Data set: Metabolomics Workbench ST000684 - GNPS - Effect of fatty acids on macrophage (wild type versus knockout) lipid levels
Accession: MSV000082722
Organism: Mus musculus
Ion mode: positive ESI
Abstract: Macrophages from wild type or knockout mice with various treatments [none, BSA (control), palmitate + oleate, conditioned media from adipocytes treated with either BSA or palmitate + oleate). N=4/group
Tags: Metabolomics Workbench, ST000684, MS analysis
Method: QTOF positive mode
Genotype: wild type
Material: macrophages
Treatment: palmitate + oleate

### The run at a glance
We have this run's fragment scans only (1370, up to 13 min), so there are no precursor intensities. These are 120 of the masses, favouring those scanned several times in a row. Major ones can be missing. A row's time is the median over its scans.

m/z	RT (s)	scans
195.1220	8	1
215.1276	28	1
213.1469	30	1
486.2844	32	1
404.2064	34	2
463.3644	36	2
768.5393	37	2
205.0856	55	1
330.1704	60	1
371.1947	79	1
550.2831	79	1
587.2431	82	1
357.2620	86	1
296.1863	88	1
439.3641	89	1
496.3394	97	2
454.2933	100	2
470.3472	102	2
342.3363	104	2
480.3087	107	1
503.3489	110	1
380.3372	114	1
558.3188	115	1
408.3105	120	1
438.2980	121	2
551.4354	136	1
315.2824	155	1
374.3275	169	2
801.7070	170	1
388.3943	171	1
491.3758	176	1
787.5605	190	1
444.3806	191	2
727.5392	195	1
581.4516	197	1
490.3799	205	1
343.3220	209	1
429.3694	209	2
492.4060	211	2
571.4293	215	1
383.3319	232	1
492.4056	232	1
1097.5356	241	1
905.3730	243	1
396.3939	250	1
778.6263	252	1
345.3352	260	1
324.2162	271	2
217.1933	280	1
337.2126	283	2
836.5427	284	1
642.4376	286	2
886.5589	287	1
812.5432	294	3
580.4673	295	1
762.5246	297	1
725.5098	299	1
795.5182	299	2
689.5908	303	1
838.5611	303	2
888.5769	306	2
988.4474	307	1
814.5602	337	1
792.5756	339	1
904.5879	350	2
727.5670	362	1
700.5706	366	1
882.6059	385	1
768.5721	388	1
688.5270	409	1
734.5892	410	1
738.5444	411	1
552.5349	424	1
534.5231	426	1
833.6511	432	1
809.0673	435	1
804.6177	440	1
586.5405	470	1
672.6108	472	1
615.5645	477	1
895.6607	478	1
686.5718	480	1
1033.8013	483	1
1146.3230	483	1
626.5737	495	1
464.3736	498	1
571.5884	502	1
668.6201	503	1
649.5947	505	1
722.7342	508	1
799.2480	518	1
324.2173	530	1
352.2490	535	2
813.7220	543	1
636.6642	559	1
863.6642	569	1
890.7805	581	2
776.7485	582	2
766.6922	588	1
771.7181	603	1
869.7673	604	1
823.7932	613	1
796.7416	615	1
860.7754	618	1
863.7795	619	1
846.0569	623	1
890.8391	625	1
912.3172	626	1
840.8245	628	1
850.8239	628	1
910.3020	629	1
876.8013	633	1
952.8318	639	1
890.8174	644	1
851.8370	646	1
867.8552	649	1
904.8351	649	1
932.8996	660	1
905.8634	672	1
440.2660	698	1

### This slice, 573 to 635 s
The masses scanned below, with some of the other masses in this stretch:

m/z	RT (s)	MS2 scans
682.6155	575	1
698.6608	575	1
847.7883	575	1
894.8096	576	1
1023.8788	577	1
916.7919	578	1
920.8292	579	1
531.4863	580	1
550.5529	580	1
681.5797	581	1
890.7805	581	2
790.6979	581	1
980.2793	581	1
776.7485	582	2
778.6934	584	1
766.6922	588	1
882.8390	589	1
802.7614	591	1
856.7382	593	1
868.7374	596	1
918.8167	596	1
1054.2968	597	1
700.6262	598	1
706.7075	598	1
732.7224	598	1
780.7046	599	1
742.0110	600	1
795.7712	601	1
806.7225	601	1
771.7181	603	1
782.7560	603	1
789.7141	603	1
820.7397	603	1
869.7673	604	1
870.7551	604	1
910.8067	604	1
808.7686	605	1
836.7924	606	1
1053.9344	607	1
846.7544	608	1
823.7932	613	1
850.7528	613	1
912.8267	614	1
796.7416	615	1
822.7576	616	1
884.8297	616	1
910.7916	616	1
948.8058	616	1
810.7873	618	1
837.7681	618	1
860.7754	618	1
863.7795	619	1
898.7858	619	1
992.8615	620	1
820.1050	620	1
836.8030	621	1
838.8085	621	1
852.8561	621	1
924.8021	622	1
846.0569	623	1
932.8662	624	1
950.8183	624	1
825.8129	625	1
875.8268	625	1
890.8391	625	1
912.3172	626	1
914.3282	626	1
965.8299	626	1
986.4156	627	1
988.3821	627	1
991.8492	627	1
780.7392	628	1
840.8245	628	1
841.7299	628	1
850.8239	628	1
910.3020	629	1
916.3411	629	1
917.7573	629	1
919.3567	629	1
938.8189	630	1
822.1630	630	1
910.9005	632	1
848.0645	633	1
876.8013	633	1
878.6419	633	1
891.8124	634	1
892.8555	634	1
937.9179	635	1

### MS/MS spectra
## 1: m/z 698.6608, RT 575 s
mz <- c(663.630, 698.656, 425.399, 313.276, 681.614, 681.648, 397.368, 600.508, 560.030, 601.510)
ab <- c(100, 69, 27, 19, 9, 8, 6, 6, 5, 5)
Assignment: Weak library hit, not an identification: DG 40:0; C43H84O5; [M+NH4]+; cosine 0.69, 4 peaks.

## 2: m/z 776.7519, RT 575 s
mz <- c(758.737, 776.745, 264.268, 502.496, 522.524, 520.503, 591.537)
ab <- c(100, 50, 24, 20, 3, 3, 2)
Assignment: [M+H]+ of C50H97NO4; a weak lead is CCCCCCCCCCCCCC=CC(O)C(COC(=O)CCCCCCCCCCCCCCC)NC(=O)CCCCCCCCCCCCCCC or something close to it. Confidence 0.69. Likely class: Fatty Acyls.
Peaks: 264.268 C18H34N+ | 502.496 C34H64NO+ | 758.737 C50H96NO3+ (H2O lost) | 776.745 C50H98NO4+ precursor

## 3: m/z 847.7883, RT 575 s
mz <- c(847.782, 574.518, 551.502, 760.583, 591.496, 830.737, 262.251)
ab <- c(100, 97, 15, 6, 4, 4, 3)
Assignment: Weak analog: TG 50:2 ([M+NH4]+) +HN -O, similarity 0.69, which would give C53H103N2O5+.

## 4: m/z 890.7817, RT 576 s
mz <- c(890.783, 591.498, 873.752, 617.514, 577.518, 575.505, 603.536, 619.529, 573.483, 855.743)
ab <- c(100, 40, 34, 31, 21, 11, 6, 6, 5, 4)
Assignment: Ion formula probably C55H104NO7+.
Peaks: 575.505 C37H67O4+ | 577.518 C37H69O4+ | 591.498 C37H67O5+ | 603.536 C39H71O4+ | 617.514 C39H69O5+ | 619.529 C39H71O5+ | 855.743 C55H99O6+ (H2O + NH3 lost) | 873.752 C55H101O7+ (NH3 lost) | 890.783 C55H104NO7+ precursor

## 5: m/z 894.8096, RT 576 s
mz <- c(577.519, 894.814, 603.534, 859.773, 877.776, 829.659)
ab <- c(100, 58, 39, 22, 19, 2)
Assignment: Ion formula probably C55H108NO7+.
Peaks: 577.519 C37H69O4+ | 859.773 C55H103O6+ (H2O + NH3 lost) | 894.814 C55H108NO7+ precursor

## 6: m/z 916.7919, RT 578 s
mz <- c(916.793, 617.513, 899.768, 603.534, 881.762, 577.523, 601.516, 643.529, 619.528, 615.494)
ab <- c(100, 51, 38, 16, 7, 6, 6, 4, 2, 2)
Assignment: Likely formula C57H102O7 ([M+NH4]+, ion C57H106NO7+). Confidence 0.96. Likely class: Glycerolipids.
Peaks: 601.516 C39H69O4+ | 603.534 C39H71O4+ | 615.494 C39H67O5+ | 617.513 C39H69O5+ | 619.528 C39H71O5+ | 643.529 C41H71O5+ | 881.762 C57H101O6+ (H2O + NH3 lost) | 899.768 C57H103O7+ (NH3 lost) | 916.793 C57H106NO7+ precursor

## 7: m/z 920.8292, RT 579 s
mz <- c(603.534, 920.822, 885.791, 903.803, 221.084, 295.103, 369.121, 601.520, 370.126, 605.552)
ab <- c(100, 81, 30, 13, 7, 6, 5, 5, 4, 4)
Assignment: Ion formula probably C57H110NO7+.
Peaks: 603.534 C39H71O4+ | 885.791 C57H105O6+ (H2O + NH3 lost) | 903.803 C57H107O7+ (NH3 lost) | 920.822 C57H110NO7+ precursor

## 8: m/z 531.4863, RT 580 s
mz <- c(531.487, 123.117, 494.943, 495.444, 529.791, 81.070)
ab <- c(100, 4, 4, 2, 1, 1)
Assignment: Small ions: 123.117 C9H15+, 81.070 C6H9+.

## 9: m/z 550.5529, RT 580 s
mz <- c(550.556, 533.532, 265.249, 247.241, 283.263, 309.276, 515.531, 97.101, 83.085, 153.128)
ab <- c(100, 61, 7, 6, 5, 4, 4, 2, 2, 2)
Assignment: Tentative formulas, best first: C36H72NO2+, score 0.79. Under C36H72NO2+: fragments: 533.532 C36H69O2+, 283.263 C18H35O2+, 247.241 C18H31+.

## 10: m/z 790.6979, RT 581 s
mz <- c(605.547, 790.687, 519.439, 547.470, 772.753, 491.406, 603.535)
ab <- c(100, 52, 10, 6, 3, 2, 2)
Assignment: Likely formula C49H88O6 ([M+NH4]+, ion C49H92NO6+). Confidence 0.94.
Peaks: 519.439 C33H59O4+ | 547.470 C35H63O4+ | 605.547 C39H73O4+ | 790.687 C49H92NO6+ precursor

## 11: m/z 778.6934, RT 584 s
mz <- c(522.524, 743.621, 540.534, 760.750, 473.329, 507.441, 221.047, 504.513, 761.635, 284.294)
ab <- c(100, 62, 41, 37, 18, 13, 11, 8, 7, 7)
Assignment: The ion is C48H92NO6+. Confidence 0.93. Likely class: Glycerolipids. A better scan would help confirm this.
Peaks: 284.294 C18H38NO+ | 504.513 C34H66NO+ | 507.441 C32H59O4+ | 522.524 C34H68NO2+ | 540.534 C34H70NO3+

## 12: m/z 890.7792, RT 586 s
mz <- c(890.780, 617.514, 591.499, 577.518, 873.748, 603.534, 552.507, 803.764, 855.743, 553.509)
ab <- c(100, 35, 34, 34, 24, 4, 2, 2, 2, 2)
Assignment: Ion formula probably C55H104NO7+.
Peaks: 577.518 C37H69O4+ | 591.499 C37H67O5+ | 603.534 C39H71O4+ | 617.514 C39H69O5+ | 855.743 C55H99O6+ (H2O + NH3 lost) | 873.748 C55H101O7+ (NH3 lost) | 890.780 C55H104NO7+ precursor

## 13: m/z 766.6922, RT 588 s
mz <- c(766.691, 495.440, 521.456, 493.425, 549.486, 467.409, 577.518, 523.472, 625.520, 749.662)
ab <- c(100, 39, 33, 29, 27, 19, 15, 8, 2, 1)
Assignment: Lipid: TG 44:1 (C47H88O6, [M+NH4]+).
Peaks: 467.409 C29H55O4+ | 493.425 C31H57O4+ | 495.440 C31H59O4+ | 521.456 C33H61O4+ | 523.472 C33H63O4+ | 549.486 C35H65O4+ | 577.518 C37H69O4+ | 766.691 C47H92NO6+ precursor

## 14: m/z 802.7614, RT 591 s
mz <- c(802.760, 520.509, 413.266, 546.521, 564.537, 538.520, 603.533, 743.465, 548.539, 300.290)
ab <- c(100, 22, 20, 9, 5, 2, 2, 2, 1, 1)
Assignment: Ion formula probably C52H100NO4+. Confidence 0.64.
Peaks: 300.290 C18H38NO2+ | 520.509 C34H66NO2+ | 538.520 C34H68NO3+ | 546.521 C36H68NO2+ | 548.539 C36H70NO2+ | 564.537 C36H70NO3+ | 603.533 C39H71O4+ | 802.760 C52H100NO4+ precursor

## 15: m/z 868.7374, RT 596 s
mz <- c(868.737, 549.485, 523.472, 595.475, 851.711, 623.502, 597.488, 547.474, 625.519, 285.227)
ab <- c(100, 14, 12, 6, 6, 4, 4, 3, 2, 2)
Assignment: The ion is C55H98NO6+. Confidence 0.99. Likely class: Glycerolipids.
Peaks: 523.472 C33H63O4+ | 549.485 C35H65O4+ | 595.475 C39H63O4+ | 597.488 C39H65O4+ | 623.502 C41H67O4+ | 625.519 C41H69O4+ | 851.711 C55H95O6+ (NH3 lost) | 868.737 C55H98NO6+ precursor

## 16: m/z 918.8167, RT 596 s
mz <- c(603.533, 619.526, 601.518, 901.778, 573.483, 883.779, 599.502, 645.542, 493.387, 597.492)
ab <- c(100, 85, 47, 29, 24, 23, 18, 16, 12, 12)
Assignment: Ion formula probably C57H108NO7+.
Peaks: 493.387 C30H53O5+ | 601.518 C39H69O4+ | 603.533 C39H71O4+ | 619.526 C39H71O5+ | 645.542 C41H73O5+ | 883.779 C57H103O6+ (H2O + NH3 lost)

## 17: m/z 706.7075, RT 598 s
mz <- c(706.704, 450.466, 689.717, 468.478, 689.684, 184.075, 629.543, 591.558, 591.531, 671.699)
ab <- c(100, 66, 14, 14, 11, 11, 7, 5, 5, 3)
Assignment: The ion is C46H92NO3+. Confidence 0.95. Likely class: Fatty Acyls.
Peaks: 450.466 C30H60NO+ | 468.478 C30H62NO2+ | 689.684 C46H89O3+ (NH3 lost) | 706.704 C46H92NO3+ precursor

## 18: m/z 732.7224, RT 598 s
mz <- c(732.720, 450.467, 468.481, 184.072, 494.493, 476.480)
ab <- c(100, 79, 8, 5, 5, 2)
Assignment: Tentative formulas, best first: C48H94NO3+, score 0.77. Under C48H94NO3+: fragment formulas: 494.493 C32H64NO2+, 450.467 C30H60NO+.

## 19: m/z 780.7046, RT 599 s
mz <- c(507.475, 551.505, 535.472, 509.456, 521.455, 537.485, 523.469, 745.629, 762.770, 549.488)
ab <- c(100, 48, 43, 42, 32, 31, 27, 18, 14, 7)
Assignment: Lipid: TG 45:1 (C48H90O6, [M+NH4]+).
Peaks: 507.475 C33H63O3+ | 509.456 C32H61O4+ | 521.455 C33H61O4+ | 523.469 C33H63O4+ | 535.472 C34H63O4+ | 537.485 C34H65O4+ | 549.488 C35H65O4+ | 551.505 C35H67O4+

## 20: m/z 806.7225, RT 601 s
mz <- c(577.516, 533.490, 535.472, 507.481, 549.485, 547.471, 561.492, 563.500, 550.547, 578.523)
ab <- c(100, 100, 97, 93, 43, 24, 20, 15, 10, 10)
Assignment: triacylglycerol; TG 47:2; C50H92O6; [M+NH4]+.
Peaks: 533.490 C35H65O3+ | 535.472 C34H63O4+ | 547.471 C35H63O4+ | 549.485 C35H65O4+ | 563.500 C36H67O4+ | 577.516 C37H69O4+

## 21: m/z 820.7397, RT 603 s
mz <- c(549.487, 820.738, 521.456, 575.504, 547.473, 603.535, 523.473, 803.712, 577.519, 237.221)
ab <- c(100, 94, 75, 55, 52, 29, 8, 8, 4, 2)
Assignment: Level 3: TG 48:2 | C51H94O6 | [M+NH4]+.
Peaks: 521.456 C33H61O4+ | 523.473 C33H63O4+ | 547.473 C35H63O4+ | 549.487 C35H65O4+ | 575.504 C37H67O4+ | 577.519 C37H69O4+ | 603.535 C39H71O4+ | 803.712 C51H95O6+ (NH3 lost) | 820.738 C51H98NO6+ precursor

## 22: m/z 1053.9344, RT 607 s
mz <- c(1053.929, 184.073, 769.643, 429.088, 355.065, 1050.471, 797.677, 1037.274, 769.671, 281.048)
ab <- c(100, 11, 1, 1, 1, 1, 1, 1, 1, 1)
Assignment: Likely formula C63H125N2O7P ([M+H]+, ion C63H126N2O7P+). A better scan would help confirm this. Confidence 0.71.
Peaks: 184.073 C5H15NO4P+ | 769.643 C46H90O6P+ | 797.677 C48H94O6P+ | 1053.929 C63H126N2O7P+ precursor

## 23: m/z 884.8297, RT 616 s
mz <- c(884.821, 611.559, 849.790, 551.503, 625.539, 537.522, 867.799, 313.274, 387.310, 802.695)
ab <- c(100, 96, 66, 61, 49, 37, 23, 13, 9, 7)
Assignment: Precursor loses NH3 to 867.799, H2O + NH3 to 849.790.

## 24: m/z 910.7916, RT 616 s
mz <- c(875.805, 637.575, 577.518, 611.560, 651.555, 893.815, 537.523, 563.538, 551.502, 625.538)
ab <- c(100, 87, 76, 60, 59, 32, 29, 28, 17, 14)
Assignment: Ion formula probably C58H104NO6+. Confidence 0.83.
Peaks: 537.523 C35H69O3+ | 551.502 C35H67O4+ | 563.538 C37H71O3+ | 577.518 C37H69O4+ | 611.560 C38H75O5+ | 625.538 C38H73O6+ | 637.575 C40H77O5+ | 651.555 C40H75O6+

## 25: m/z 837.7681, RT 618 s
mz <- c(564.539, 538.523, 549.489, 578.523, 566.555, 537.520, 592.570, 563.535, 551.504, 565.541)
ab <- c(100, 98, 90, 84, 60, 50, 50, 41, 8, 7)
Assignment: Ion formula probably C51H101N2O6+. Another ion of the same compound would help confirm this.

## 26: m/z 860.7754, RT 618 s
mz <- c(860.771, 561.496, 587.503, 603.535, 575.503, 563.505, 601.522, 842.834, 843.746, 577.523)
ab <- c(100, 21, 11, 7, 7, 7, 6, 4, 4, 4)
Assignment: Ion formula probably C54H102NO6+. A better scan would help confirm this. Confidence 0.81.
Peaks: 563.505 C36H67O4+ | 575.503 C37H67O4+ | 587.503 C38H67O4+ | 601.522 C39H69O4+ | 603.535 C39H71O4+ | 843.746 C54H99O6+ (NH3 lost) | 860.771 C54H102NO6+ precursor

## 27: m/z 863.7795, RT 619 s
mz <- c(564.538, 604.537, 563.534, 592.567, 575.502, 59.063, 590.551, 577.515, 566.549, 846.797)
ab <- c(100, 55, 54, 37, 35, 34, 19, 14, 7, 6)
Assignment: Ion formula probably C53H103N2O6+. Another ion of the same compound would help confirm this. Confidence 0.62.
Peaks: 564.538 C36H70NO3+ | 566.549 C36H72NO3+ | 590.551 C38H72NO3+ | 592.567 C38H74NO3+

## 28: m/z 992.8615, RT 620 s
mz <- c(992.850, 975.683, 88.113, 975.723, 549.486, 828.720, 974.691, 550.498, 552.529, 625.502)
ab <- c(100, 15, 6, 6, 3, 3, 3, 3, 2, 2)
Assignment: Ion formula probably C64H114NO6+.

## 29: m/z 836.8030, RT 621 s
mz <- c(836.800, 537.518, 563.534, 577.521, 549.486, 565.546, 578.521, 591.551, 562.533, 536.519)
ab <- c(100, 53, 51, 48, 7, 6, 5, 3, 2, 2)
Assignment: Ion formula probably C53H106NO5+. A better scan would help confirm this.

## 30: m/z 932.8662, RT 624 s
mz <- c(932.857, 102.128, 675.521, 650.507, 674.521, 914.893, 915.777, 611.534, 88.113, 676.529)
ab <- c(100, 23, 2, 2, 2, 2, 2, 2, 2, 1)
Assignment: Ion formula probably C59H114NO6+. A better scan would help confirm this. Confidence 0.79.

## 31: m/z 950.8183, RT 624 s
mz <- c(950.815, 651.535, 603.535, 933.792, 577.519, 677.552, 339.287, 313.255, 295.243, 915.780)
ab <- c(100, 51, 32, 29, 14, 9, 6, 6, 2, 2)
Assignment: Lipid: TG 58:7 (C61H104O6, [M+NH4]+).
Peaks: 295.243 C22H31+ | 577.519 C37H69O4+ | 603.535 C39H71O4+ | 651.535 C43H71O4+ | 677.552 C45H73O4+ | 933.792 C61H105O6+ (NH3 lost) | 950.815 C61H108NO6+ precursor

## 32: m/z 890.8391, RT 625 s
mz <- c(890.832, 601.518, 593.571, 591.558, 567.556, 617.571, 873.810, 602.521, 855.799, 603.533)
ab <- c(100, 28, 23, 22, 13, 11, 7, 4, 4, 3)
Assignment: Precursor loses NH3 to 873.810, H2O + NH3 to 855.799.

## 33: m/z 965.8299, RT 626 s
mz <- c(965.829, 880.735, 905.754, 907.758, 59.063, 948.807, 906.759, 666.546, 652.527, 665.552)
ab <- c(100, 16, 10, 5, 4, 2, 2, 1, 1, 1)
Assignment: The ion is C61H109N2O6+. Another ion of the same compound would help confirm this. Confidence 0.96.
Peaks: 652.527 C42H70NO4+ | 665.552 C44H73O4+ | 666.546 C43H72NO4+ | 880.735 C56H98NO6+ (C5H11N lost) | 905.754 C59H101O6+ (C2H8N2 lost) | 907.758 C58H101NO6+• | 965.829 C61H109N2O6+ precursor

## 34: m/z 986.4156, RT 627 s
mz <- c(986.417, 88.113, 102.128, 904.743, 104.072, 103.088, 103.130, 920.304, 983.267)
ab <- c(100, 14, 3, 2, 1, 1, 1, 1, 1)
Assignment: Small ions: 102.128 C6H16N+, 88.113 C5H14N+.

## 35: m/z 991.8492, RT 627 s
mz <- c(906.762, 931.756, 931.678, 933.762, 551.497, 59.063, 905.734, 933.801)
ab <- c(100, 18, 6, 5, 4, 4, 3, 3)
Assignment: Ion formula probably C63H111N2O6+. Another ion of the same compound would help confirm this. Confidence 0.54.
Peaks: 931.756 C60H101NO6+•

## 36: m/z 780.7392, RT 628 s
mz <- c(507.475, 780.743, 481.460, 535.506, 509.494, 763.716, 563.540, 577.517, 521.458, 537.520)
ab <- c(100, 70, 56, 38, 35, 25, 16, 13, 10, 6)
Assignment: Likely formula C49H94O5 ([M+NH4]+, ion C49H98NO5+). Confidence 0.95. Likely class: Glycerolipids.
Peaks: 481.460 C31H61O3+ | 507.475 C33H63O3+ | 509.494 C33H65O3+ | 535.506 C35H67O3+ | 537.520 C35H69O3+ | 563.540 C37H71O3+ | 763.716 C49H95O5+ (NH3 lost) | 780.743 C49H98NO5+ precursor

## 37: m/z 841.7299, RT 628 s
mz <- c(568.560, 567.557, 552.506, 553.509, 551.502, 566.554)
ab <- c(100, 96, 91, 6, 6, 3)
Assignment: Ion formula probably C52H98NaO6+. Another ion of the same compound would help confirm this.

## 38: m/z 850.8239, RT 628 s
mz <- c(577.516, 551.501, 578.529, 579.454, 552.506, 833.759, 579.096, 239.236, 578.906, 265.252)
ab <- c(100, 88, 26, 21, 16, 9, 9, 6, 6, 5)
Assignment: Ion formula probably C54H108NO5+.

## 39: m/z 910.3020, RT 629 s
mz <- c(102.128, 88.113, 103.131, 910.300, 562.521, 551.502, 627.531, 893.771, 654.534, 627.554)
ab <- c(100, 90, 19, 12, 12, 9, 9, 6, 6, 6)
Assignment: Small ions: 102.128 C6H16N+, 88.113 C5H14N+.

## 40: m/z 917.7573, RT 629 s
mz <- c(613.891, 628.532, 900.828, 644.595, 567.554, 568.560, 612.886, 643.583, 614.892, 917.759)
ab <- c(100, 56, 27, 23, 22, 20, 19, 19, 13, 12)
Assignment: The ion is C58H102NaO6+. Another ion of the same compound would help confirm this.

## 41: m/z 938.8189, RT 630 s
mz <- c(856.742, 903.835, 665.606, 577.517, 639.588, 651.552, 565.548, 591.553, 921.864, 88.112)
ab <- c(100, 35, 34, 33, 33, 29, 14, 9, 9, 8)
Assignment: Ion formula probably C60H108NO6+. Confidence 0.82.
Peaks: 577.517 C37H69O4+ | 591.553 C42H71O+ | 639.588 C40H79O5+ | 651.552 C40H75O6+ | 665.606 C42H81O5+ | 856.742 C54H98NO6+ (C6H10 lost)

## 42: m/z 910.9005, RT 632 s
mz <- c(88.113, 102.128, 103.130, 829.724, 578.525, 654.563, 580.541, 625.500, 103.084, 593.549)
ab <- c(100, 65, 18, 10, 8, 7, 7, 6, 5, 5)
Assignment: Small ions: 102.128 C6H16N+, 88.113 C5H14N+.

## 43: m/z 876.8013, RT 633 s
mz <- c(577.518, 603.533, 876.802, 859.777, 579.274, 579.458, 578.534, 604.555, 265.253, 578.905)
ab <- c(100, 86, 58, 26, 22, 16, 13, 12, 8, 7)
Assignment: [M+NH4]+ of TG 52:2, C55H102O6 (rule-based lipid annotation).
Peaks: 265.253 C18H33O+ | 577.518 C37H69O4+ | 579.458 C35H63O6+ | 603.533 C39H71O4+ | 859.777 C55H103O6+ (NH3 lost) | 876.802 C55H106NO6+ precursor

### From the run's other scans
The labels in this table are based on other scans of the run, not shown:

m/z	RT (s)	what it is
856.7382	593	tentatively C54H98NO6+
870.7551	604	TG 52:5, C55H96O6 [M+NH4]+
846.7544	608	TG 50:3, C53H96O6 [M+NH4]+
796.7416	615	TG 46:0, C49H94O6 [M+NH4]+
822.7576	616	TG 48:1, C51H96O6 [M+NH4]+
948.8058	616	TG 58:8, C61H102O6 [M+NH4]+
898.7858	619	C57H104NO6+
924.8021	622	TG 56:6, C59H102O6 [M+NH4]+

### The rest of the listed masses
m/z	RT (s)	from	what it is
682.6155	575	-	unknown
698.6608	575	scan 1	unknown
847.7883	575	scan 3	unknown
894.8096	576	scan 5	tentatively C55H108NO7+
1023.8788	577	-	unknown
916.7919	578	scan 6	probably C57H102O7 [M+NH4]+
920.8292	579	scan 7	tentatively C57H110NO7+
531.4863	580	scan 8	unknown
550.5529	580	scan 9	unknown
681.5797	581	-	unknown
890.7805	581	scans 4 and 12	tentatively C55H104NO7+
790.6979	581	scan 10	probably C49H88O6 [M+NH4]+
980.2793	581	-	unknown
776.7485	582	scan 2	tentatively CCCCCCCCCCCCCC=CC(O)C(COC(=O)CCCCCCCCCCCCCCC)NC(=O)CCCCCCCCCCCCCCC or an isomer, C50H97NO4 [M+H]+
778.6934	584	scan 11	probably C48H92NO6+
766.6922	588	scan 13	TG 44:1, C47H88O6 [M+NH4]+
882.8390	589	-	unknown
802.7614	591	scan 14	tentatively C52H100NO4+
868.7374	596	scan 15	C55H98NO6+
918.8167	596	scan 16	tentatively C57H108NO7+
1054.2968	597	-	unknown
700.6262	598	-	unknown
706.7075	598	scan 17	C46H92NO3+
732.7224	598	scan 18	unknown
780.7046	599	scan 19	TG 45:1, C48H90O6 [M+NH4]+
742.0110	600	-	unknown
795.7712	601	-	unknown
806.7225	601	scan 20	TG 47:2, C50H92O6 [M+NH4]+
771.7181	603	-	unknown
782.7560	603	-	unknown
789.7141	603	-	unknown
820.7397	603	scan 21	TG 48:2, C51H94O6 [M+NH4]+
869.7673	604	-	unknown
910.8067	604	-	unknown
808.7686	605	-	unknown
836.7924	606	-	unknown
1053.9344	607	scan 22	probably C63H125N2O7P [M+H]+
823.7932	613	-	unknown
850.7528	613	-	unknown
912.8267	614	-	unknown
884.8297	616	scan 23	unknown
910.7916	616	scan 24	tentatively C58H104NO6+
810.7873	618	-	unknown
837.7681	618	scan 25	tentatively C51H101N2O6+
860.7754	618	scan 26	tentatively C54H102NO6+
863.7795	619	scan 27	tentatively C53H103N2O6+
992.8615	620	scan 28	tentatively C64H114NO6+
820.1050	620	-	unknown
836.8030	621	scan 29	tentatively C53H106NO5+
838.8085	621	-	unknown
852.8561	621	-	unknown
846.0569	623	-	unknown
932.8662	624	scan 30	tentatively C59H114NO6+
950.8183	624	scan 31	TG 58:7, C61H104O6 [M+NH4]+
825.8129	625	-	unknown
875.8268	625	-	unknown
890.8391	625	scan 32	unknown
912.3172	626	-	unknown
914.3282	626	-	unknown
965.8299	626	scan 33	probably C61H109N2O6+
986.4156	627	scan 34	unknown
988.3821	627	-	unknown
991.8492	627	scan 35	tentatively C63H111N2O6+
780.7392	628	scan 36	probably C49H94O5 [M+NH4]+
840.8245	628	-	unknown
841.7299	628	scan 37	tentatively C52H98NaO6+
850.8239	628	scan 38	tentatively C54H108NO5+
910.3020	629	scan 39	unknown
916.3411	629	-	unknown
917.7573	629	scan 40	probably C58H102NaO6+
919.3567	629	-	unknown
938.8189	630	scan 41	tentatively C60H108NO6+
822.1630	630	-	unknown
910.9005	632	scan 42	unknown
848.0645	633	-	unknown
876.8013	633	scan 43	TG 52:2, C55H102O6 [M+NH4]+
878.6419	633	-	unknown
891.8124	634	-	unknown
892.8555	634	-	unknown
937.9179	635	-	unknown